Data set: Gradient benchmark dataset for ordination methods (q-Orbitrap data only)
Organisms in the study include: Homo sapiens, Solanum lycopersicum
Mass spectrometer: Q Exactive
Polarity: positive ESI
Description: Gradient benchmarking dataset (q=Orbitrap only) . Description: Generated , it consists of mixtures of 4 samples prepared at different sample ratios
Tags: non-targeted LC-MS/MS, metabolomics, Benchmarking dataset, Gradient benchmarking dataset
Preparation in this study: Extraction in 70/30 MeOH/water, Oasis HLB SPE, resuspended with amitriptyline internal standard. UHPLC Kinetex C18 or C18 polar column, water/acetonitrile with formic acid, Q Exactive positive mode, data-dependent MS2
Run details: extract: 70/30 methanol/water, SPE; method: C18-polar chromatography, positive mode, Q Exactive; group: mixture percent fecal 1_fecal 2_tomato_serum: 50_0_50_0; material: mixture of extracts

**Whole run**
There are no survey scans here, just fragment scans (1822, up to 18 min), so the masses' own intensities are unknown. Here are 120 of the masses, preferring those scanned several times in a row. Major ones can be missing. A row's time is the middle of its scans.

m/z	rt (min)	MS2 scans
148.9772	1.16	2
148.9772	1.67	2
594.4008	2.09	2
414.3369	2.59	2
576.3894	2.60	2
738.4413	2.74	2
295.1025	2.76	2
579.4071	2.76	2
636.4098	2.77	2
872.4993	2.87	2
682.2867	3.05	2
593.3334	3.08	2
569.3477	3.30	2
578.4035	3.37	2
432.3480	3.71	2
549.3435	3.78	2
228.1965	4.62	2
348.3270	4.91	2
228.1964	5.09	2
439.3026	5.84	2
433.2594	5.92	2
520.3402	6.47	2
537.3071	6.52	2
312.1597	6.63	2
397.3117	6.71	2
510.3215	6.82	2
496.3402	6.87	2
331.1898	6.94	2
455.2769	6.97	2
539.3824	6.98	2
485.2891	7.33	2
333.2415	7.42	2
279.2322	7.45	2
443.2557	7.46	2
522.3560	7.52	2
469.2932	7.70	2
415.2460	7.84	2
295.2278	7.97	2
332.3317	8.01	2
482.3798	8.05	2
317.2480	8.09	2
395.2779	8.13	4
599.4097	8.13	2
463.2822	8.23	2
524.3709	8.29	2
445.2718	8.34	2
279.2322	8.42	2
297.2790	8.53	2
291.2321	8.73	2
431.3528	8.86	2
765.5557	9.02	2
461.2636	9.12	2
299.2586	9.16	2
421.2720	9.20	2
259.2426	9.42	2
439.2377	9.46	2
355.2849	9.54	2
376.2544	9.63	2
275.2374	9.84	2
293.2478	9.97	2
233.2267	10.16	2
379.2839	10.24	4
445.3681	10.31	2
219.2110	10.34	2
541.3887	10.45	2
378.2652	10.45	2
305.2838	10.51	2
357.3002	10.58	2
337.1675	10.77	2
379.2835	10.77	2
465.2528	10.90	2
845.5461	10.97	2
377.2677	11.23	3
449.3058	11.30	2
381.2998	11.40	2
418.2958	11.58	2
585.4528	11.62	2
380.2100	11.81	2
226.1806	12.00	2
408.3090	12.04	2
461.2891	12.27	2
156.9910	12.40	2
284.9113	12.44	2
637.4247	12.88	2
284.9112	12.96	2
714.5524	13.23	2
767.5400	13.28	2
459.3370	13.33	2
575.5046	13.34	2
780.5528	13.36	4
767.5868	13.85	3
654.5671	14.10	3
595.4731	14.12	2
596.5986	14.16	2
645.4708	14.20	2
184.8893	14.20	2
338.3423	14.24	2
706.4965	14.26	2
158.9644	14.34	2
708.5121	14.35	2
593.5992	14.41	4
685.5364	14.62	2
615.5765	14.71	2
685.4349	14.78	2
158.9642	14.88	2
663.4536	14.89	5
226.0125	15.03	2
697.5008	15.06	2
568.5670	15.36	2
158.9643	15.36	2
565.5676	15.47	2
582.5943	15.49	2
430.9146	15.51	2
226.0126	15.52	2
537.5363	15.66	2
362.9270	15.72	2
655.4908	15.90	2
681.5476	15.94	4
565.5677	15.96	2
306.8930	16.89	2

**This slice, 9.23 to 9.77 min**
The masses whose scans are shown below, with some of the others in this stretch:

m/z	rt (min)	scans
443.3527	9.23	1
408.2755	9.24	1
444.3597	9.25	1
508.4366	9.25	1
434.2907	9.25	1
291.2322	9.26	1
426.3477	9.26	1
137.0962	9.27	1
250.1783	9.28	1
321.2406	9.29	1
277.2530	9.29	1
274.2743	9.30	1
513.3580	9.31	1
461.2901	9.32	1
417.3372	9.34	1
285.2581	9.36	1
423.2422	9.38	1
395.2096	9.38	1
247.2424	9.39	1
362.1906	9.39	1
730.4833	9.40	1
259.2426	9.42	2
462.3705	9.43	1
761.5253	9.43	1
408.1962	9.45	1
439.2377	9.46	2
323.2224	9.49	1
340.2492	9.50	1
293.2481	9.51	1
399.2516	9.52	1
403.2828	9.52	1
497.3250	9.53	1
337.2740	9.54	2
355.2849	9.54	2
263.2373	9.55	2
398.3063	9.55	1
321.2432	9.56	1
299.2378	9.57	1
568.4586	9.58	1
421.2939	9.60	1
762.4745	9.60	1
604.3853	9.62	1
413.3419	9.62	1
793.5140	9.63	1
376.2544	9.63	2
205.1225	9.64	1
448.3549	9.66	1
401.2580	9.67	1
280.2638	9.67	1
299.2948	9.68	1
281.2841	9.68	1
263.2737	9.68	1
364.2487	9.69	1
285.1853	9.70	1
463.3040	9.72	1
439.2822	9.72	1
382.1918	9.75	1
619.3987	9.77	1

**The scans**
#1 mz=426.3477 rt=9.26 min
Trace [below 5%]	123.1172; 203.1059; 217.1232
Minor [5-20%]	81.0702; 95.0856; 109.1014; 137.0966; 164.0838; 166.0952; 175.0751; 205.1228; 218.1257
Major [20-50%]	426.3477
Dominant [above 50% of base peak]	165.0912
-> Fragments with one fitting formula: 165.0912 C10H13O2+, 137.0966 C9H13O+, 109.1014 C8H13+, 95.0856 C7H11+, 81.0702 C6H9+.

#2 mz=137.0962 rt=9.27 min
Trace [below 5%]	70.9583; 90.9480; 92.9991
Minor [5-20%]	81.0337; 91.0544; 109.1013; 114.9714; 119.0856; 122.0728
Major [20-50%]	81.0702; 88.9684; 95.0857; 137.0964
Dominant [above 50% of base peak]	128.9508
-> Ion formula C9H13O+; adduct and structure open.

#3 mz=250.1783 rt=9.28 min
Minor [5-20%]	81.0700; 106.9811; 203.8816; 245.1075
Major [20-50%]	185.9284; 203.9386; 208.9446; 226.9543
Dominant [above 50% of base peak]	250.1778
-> Likely inorganic or metal-containing ion. Estimated probability 0.80.

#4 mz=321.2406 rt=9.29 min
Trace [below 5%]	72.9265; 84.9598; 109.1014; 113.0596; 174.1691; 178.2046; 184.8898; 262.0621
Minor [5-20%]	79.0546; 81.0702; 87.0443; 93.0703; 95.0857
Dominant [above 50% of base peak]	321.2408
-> Ion formula C18H34NaO3+; adduct and structure open. Another ion of the same compound would help confirm this. Estimated probability 0.97.
Peak formulas, by exact mass: 321.2408 = C18H34NaO3+ precursor; 113.0596 = C6H9O2+; 109.1014 = C8H13+; 95.0857 = C7H11+; 93.0703 = C7H9+; 87.0443 = C4H7O2+; 81.0702 = C6H9+; 79.0546 = C6H7+

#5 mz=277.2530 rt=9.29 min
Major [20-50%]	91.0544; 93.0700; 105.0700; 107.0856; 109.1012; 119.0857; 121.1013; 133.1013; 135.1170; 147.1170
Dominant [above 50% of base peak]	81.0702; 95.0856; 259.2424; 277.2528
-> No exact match. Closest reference: FA 18:1 ([M+H-H2O]+ 265.2526), shifted by +12.0000 (+C). That gives C19H33O+. The scaffold is a hypothesis.
Peak formulas, by exact mass: 277.2528 = C19H33O+ precursor; 259.2424 = C19H31+; 147.1170 = C11H15+; 135.1170 = C10H15+; 133.1013 = C10H13+; 119.0857 = C9H11+; 109.1012 = C8H13+; 107.0856 = C8H11+; 105.0700 = C8H9+; 95.0856 = C7H11+; 93.0700 = C7H9+; 91.0544 = C7H7+; 81.0702 = C6H9+

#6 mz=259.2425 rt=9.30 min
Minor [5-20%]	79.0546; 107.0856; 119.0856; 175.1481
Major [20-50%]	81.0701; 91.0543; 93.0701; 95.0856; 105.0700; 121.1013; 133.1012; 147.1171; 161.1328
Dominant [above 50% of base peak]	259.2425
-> Ion formula C19H31+; adduct and structure open. Estimated probability 1.00.
Peak formulas, by exact mass: 259.2425 = C19H31+ precursor; 175.1481 = C13H19+; 161.1328 = C12H17+; 147.1171 = C11H15+; 133.1012 = C10H13+; 119.0856 = C9H11+; 107.0856 = C8H11+; 105.0700 = C8H9+; 95.0856 = C7H11+; 93.0701 = C7H9+; 91.0543 = C7H7+; 81.0701 = C6H9+; 79.0546 = C6H7+

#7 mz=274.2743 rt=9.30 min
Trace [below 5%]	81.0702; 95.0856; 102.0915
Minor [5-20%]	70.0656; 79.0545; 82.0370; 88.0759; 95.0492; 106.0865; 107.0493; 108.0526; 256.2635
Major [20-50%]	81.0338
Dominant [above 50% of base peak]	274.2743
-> Ion formula C16H36NO2+; adduct and structure open.

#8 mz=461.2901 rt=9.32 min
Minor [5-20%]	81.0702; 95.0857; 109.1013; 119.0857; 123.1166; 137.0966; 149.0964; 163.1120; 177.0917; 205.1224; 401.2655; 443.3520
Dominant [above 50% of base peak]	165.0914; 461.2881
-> Best ion formula, uncertain: C27H41O6+. This spectrum alone may not be enough to confirm it. Estimated probability 0.65.
Peak formulas, by exact mass: 461.2881 = C27H41O6+ precursor; 205.1224 = C13H17O2+; 177.0917 = C11H13O2+; 165.0914 = C10H13O2+; 163.1120 = C11H15O+; 149.0964 = C10H13O+; 137.0966 = C9H13O+; 123.1166 = C9H15+; 119.0857 = C9H11+; 109.1013 = C8H13+; 95.0857 = C7H11+; 81.0702 = C6H9+

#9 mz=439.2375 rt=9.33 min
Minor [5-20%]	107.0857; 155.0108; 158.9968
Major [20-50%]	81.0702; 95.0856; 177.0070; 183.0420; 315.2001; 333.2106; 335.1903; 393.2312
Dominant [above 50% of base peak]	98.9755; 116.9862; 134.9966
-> Neutral losses: CH2O2 to 393.2312. Fragments with one fitting formula: 107.0857 C8H11+, 95.0856 C7H11+, 81.0702 C6H9+.

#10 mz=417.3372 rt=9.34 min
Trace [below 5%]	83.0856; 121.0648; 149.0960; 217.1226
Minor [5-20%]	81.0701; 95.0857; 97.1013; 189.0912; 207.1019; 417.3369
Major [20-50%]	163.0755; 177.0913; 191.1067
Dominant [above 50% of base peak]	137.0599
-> Ion formula C27H45O3+; adduct and structure open. Estimated probability 1.00.
Peak formulas, by exact mass: 417.3369 = C27H45O3+ precursor; 217.1226 = C14H17O2+; 207.1019 = C12H15O3+; 191.1067 = C12H15O2+; 189.0912 = C12H13O2+; 177.0913 = C11H13O2+; 163.0755 = C10H11O2+; 149.0960 = C10H13O+; 137.0599 = C8H9O2+; 121.0648 = C8H9O+; 97.1013 = C7H13+; 95.0857 = C7H11+; 83.0856 = C6H11+; 81.0701 = C6H9+

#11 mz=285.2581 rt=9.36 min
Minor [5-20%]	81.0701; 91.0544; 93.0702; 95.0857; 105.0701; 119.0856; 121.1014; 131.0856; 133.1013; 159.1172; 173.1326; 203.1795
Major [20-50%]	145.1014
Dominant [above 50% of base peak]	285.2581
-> Ion formula C21H33+; adduct and structure open. Estimated probability 1.00.
Peak formulas, by exact mass: 285.2581 = C21H33+ precursor; 203.1795 = C15H23+; 173.1326 = C13H17+; 159.1172 = C12H15+; 145.1014 = C11H13+; 133.1013 = C10H13+; 131.0856 = C10H11+; 119.0856 = C9H11+; 105.0701 = C8H9+; 95.0857 = C7H11+; 93.0702 = C7H9+; 91.0544 = C7H7+; 81.0701 = C6H9+

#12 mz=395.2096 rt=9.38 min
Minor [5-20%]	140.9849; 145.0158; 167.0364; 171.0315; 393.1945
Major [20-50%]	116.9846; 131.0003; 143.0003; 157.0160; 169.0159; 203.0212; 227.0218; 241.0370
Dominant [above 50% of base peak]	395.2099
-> Likely metal adduct ion. Estimated probability 0.73.

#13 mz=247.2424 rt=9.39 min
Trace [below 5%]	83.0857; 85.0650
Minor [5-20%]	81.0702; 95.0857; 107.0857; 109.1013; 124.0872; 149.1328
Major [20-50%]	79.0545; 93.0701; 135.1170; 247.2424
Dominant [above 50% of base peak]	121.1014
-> Ion formula C18H31+; adduct and structure open. Estimated probability 1.00.
Peak formulas, by exact mass: 247.2424 = C18H31+ precursor; 149.1328 = C11H17+; 135.1170 = C10H15+; 109.1013 = C8H13+; 107.0857 = C8H11+; 95.0857 = C7H11+; 93.0701 = C7H9+; 81.0702 = C6H9+; 79.0545 = C6H7+

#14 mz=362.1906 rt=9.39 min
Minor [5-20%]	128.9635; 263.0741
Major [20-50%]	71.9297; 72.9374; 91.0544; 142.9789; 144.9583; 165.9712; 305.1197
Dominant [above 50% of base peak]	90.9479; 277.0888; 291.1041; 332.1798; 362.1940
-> Probably not a sample metabolite as such: iron adduct ion, FeC17H37NOCl+. Estimated probability 0.80.

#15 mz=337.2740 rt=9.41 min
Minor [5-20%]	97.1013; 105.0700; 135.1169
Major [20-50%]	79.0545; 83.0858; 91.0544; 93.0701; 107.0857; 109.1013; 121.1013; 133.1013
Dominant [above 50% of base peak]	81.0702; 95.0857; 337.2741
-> Ion formula C21H37O3+; adduct and structure open. Estimated probability 1.00.
Peak formulas, by exact mass: 337.2741 = C21H37O3+ precursor; 135.1169 = C10H15+; 133.1013 = C10H13+; 109.1013 = C8H13+; 107.0857 = C8H11+; 105.0700 = C8H9+; 97.1013 = C7H13+; 95.0857 = C7H11+; 93.0701 = C7H9+; 91.0544 = C7H7+; 83.0858 = C6H11+; 81.0702 = C6H9+; 79.0545 = C6H7+

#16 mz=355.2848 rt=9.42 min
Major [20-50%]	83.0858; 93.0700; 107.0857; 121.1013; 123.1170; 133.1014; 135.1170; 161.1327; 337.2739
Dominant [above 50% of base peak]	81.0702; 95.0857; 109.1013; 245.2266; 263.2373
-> Likely formula C21H38O4 ([M+H]+, ion C21H39O4+). Estimated probability 0.96.
Peak formulas, by exact mass: 337.2739 = C21H37O3+; 263.2373 = C18H31O+; 245.2266 = C18H29+; 161.1327 = C12H17+; 135.1170 = C10H15+; 133.1014 = C10H13+; 123.1170 = C9H15+; 109.1013 = C8H13+; 107.0857 = C8H11+; 95.0857 = C7H11+; 93.0700 = C7H9+; 83.0858 = C6H11+; 81.0702 = C6H9+

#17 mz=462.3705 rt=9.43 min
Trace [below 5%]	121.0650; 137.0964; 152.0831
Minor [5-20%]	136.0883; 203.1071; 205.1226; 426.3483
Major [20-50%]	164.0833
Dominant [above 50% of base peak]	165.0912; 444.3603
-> Neutral losses: H2O to 444.3603. Tentative formulas, best first: C25H53NO4P+ 0.50; C27H48N3O3+ 0.48. If right, neutral C25H52NO4P, [M+H]+. If C25H53NO4P+: assigned product ions: 444.3603 C25H51NO3P+, 137.0964 C9H13O+, 121.0650 C8H9O+.

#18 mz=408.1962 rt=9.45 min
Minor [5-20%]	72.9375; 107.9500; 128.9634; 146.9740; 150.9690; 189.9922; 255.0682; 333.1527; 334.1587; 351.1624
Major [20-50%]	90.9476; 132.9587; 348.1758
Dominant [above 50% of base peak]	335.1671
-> Probably not a sample metabolite as such: iron adduct ion, FeC18H39NO3Cl+. Estimated probability 0.52.

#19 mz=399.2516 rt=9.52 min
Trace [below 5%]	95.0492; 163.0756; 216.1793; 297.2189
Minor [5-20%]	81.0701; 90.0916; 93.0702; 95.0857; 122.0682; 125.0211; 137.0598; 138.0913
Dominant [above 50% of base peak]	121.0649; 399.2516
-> Fragments with one fitting formula: 138.0913 C8H12NO+, 121.0649 C8H9O+, 95.0857 C7H11+, 95.0492 C6H7O+, 93.0702 C7H9+, 90.0916 C4H12NO+, 81.0701 C6H9+.

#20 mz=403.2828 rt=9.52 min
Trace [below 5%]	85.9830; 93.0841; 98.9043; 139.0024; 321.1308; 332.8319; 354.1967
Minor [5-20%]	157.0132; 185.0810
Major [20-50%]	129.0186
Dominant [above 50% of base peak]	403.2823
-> Fragments with one fitting formula: 157.0132 C6H5O5+, 129.0186 C5H5O4+.

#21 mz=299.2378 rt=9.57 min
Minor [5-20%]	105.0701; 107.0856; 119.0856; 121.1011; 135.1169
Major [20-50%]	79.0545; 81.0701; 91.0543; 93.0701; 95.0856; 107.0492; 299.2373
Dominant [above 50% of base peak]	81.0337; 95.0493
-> Ion formula C21H31O+; adduct and structure open. Estimated probability 0.99.
Peak formulas, by exact mass: 299.2373 = C21H31O+ precursor; 135.1169 = C10H15+; 119.0856 = C9H11+; 107.0856 = C8H11+; 107.0492 = C7H7O+; 105.0701 = C8H9+; 95.0856 = C7H11+; 95.0493 = C6H7O+; 93.0701 = C7H9+; 91.0543 = C7H7+; 81.0701 = C6H9+; 81.0337 = C5H5O+; 79.0545 = C6H7+

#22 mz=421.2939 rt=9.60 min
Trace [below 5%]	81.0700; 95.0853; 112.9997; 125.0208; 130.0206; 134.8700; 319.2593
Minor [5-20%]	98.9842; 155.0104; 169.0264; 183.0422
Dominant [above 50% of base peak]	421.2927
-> Fragments with one fitting formula: 95.0853 C7H11+, 81.0700 C6H9+.

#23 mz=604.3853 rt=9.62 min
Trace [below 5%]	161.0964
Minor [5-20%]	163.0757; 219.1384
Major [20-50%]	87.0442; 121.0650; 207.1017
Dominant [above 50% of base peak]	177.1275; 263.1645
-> [M+NH4]+ of C34H50O8, probably Cc1cc(CCC(=O)OCCOCCOCCOC(=O)CCc2cc(C)c(O)c(C(C)(C)C)c2)cc(C(C)(C)C)c1O. Estimated probability 0.85.
Chance of each structure for C34H50O8 [M+NH4]+: Cc1cc(CCC(=O)OCCOCCOCCOC(=O)CCc2cc(C)c(O)c(C(C)(C)C)c2)cc(C(C)(C)C)c1O 85%; something else 15%
Peak formulas, by exact mass: 263.1645 = C16H23O3+; 219.1384 = C14H19O2+; 207.1017 = C12H15O3+; 177.1275 = C12H17O+; 163.0757 = C10H11O2+; 161.0964 = C11H13O+; 121.0650 = C8H9O+; 87.0442 = C4H7O2+

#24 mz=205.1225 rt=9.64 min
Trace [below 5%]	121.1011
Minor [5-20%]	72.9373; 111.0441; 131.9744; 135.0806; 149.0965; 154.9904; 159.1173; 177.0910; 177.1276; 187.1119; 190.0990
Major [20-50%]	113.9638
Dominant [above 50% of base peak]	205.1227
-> Likely formula C13H16O2 ([M+H]+, ion C13H17O2+). This scan alone may not settle the call. Estimated probability 0.89.
Chance of each structure for C13H16O2 [M+H]+: 2,5,7,8-tetramethyl-2H-chromen-6-ol, Cc1c(C)c2c(c(C)c1O)C=CC(C)O2 39%; 2,2,3,5,6-pentamethyl-1-benzofuran-4-one, CC1=C(C)C(=O)C2=C(C)C(C)(C)OC2=C1 3%; something else 58%
Peak formulas, by exact mass: 205.1227 = C13H17O2+ precursor; 190.0990 = C12H14O2+•; 187.1119 = C13H15O+; 177.1276 = C12H17O+; 177.0910 = C11H13O2+; 159.1173 = C12H15+; 149.0965 = C10H13O+; 135.0806 = C9H11O+; 111.0441 = C6H7O2+

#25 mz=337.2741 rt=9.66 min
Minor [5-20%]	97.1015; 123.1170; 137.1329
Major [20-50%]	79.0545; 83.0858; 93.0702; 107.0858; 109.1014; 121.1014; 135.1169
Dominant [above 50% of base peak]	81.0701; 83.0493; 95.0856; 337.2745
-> Ion formula C21H37O3+; adduct and structure open. Estimated probability 1.00.
Peak formulas, by exact mass: 337.2745 = C21H37O3+ precursor; 137.1329 = C10H17+; 135.1169 = C10H15+; 123.1170 = C9H15+; 109.1014 = C8H13+; 107.0858 = C8H11+; 97.1015 = C7H13+; 95.0856 = C7H11+; 93.0702 = C7H9+; 83.0858 = C6H11+; 83.0493 = C5H7O+; 81.0701 = C6H9+; 79.0545 = C6H7+

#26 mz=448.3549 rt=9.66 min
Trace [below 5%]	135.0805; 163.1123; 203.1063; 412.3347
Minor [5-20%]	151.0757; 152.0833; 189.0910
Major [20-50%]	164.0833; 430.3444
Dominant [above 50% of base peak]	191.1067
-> Neutral losses: H2O to 430.3444. Fragments with one fitting formula: 151.0757 C9H11O2+. Tentative formulas, best first: C24H51NO4P+ 0.35; C26H46N3O3+ 0.24.

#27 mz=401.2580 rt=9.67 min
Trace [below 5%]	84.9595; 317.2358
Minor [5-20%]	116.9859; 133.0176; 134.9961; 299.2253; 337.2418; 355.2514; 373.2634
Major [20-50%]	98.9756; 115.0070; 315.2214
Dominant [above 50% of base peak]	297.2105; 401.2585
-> Tentative formulas, best first: C19H37N4O3S+ 0.09.

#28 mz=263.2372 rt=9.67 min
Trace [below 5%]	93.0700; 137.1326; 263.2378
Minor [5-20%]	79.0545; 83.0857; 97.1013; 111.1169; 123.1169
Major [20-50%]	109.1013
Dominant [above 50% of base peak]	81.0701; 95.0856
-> Ion formula C18H31O+; adduct and structure open. Estimated probability 0.99.
Peak formulas, by exact mass: 263.2378 = C18H31O+ precursor; 137.1326 = C10H17+; 123.1169 = C9H15+; 111.1169 = C8H15+; 109.1013 = C8H13+; 97.1013 = C7H13+; 95.0856 = C7H11+; 93.0700 = C7H9+; 83.0857 = C6H11+; 81.0701 = C6H9+; 79.0545 = C6H7+

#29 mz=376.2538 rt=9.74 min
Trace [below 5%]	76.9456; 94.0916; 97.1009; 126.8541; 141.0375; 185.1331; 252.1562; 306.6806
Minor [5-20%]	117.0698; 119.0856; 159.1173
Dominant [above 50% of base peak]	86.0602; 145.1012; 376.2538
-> Fragments with one fitting formula: 159.1173 C12H15+, 145.1012 C11H13+, 119.0856 C9H11+, 117.0698 C9H9+, 97.1009 C7H13+, 86.0602 C4H8NO+.

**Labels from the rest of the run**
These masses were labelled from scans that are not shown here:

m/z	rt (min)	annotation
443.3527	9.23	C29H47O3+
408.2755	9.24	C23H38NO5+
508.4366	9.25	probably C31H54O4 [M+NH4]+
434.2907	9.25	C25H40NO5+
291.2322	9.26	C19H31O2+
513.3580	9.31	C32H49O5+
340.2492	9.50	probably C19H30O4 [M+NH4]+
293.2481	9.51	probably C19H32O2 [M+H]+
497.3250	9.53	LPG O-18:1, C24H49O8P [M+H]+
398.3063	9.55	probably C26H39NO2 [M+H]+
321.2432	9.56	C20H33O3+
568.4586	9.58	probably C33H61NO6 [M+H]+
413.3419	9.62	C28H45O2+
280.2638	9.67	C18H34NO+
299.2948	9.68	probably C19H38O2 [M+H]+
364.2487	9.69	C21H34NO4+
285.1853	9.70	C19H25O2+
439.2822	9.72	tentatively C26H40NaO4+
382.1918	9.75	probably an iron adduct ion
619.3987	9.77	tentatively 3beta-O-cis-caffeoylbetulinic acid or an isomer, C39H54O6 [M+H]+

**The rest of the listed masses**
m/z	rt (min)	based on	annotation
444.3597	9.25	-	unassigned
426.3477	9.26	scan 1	unassigned
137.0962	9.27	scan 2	probably C9H13O+
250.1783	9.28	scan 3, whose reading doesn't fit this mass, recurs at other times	unassigned (perhaps background, or a peak's tail)
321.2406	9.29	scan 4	probably C18H34NaO3+
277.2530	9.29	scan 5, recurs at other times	C19H33O+ (perhaps background, or a peak's tail)
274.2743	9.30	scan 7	probably C16H36NO2+
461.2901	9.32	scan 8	tentatively C27H41O6+
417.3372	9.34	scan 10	C27H45O3+
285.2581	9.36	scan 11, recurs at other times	C21H33+ (perhaps background, or a peak's tail)
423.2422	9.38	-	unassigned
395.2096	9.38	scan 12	probably a metal adduct ion
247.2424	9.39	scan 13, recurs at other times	C18H31+ (perhaps background, or a peak's tail)
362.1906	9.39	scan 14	probably an iron adduct ion
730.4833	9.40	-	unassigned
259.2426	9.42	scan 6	C19H31+
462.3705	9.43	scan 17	unassigned
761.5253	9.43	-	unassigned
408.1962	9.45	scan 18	probably an iron adduct ion
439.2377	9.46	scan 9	unassigned
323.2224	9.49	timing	probably [M+H]+ of the molecule that gives 340.2492 (C19H30O4)
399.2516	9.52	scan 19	unassigned
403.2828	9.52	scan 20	unassigned
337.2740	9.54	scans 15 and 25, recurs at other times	C21H37O3+ (perhaps background, or a peak's tail)
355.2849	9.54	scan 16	probably C21H38O4 [M+H]+
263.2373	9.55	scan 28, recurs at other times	C18H31O+ (perhaps background, or a peak's tail)
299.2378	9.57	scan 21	C21H31O+
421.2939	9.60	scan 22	unassigned
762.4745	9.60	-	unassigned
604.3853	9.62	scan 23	likely Cc1cc(CCC(=O)OCCOCCOCCOC(=O)CCc2cc(C)c(O)c(C(C)(C)C)c2)cc(C(C)(C)C)c1O, C34H50O8 [M+NH4]+, usually a lab contaminant
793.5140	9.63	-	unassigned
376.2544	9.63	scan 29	unassigned
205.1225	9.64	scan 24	probably C13H16O2 [M+H]+
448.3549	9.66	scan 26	unassigned
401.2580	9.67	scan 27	unassigned
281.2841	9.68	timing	probably [M+H-H2O]+ of the molecule that gives 299.2948 (C19H38O2)
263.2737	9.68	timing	probably [M+H-2H2O]+ of the molecule that gives 299.2948 (C19H38O2)
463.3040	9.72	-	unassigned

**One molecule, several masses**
- At 9.50 min, 2 masses probably come from one molecule, C19H30O4: 340.2492 [M+NH4]+ and 323.2224 [M+H]+.
- At 9.68 min, 3 masses probably come from one molecule, C19H38O2: 299.2948 [M+H]+, 281.2841 [M+H-H2O]+ and 263.2737 [M+H-2H2O]+.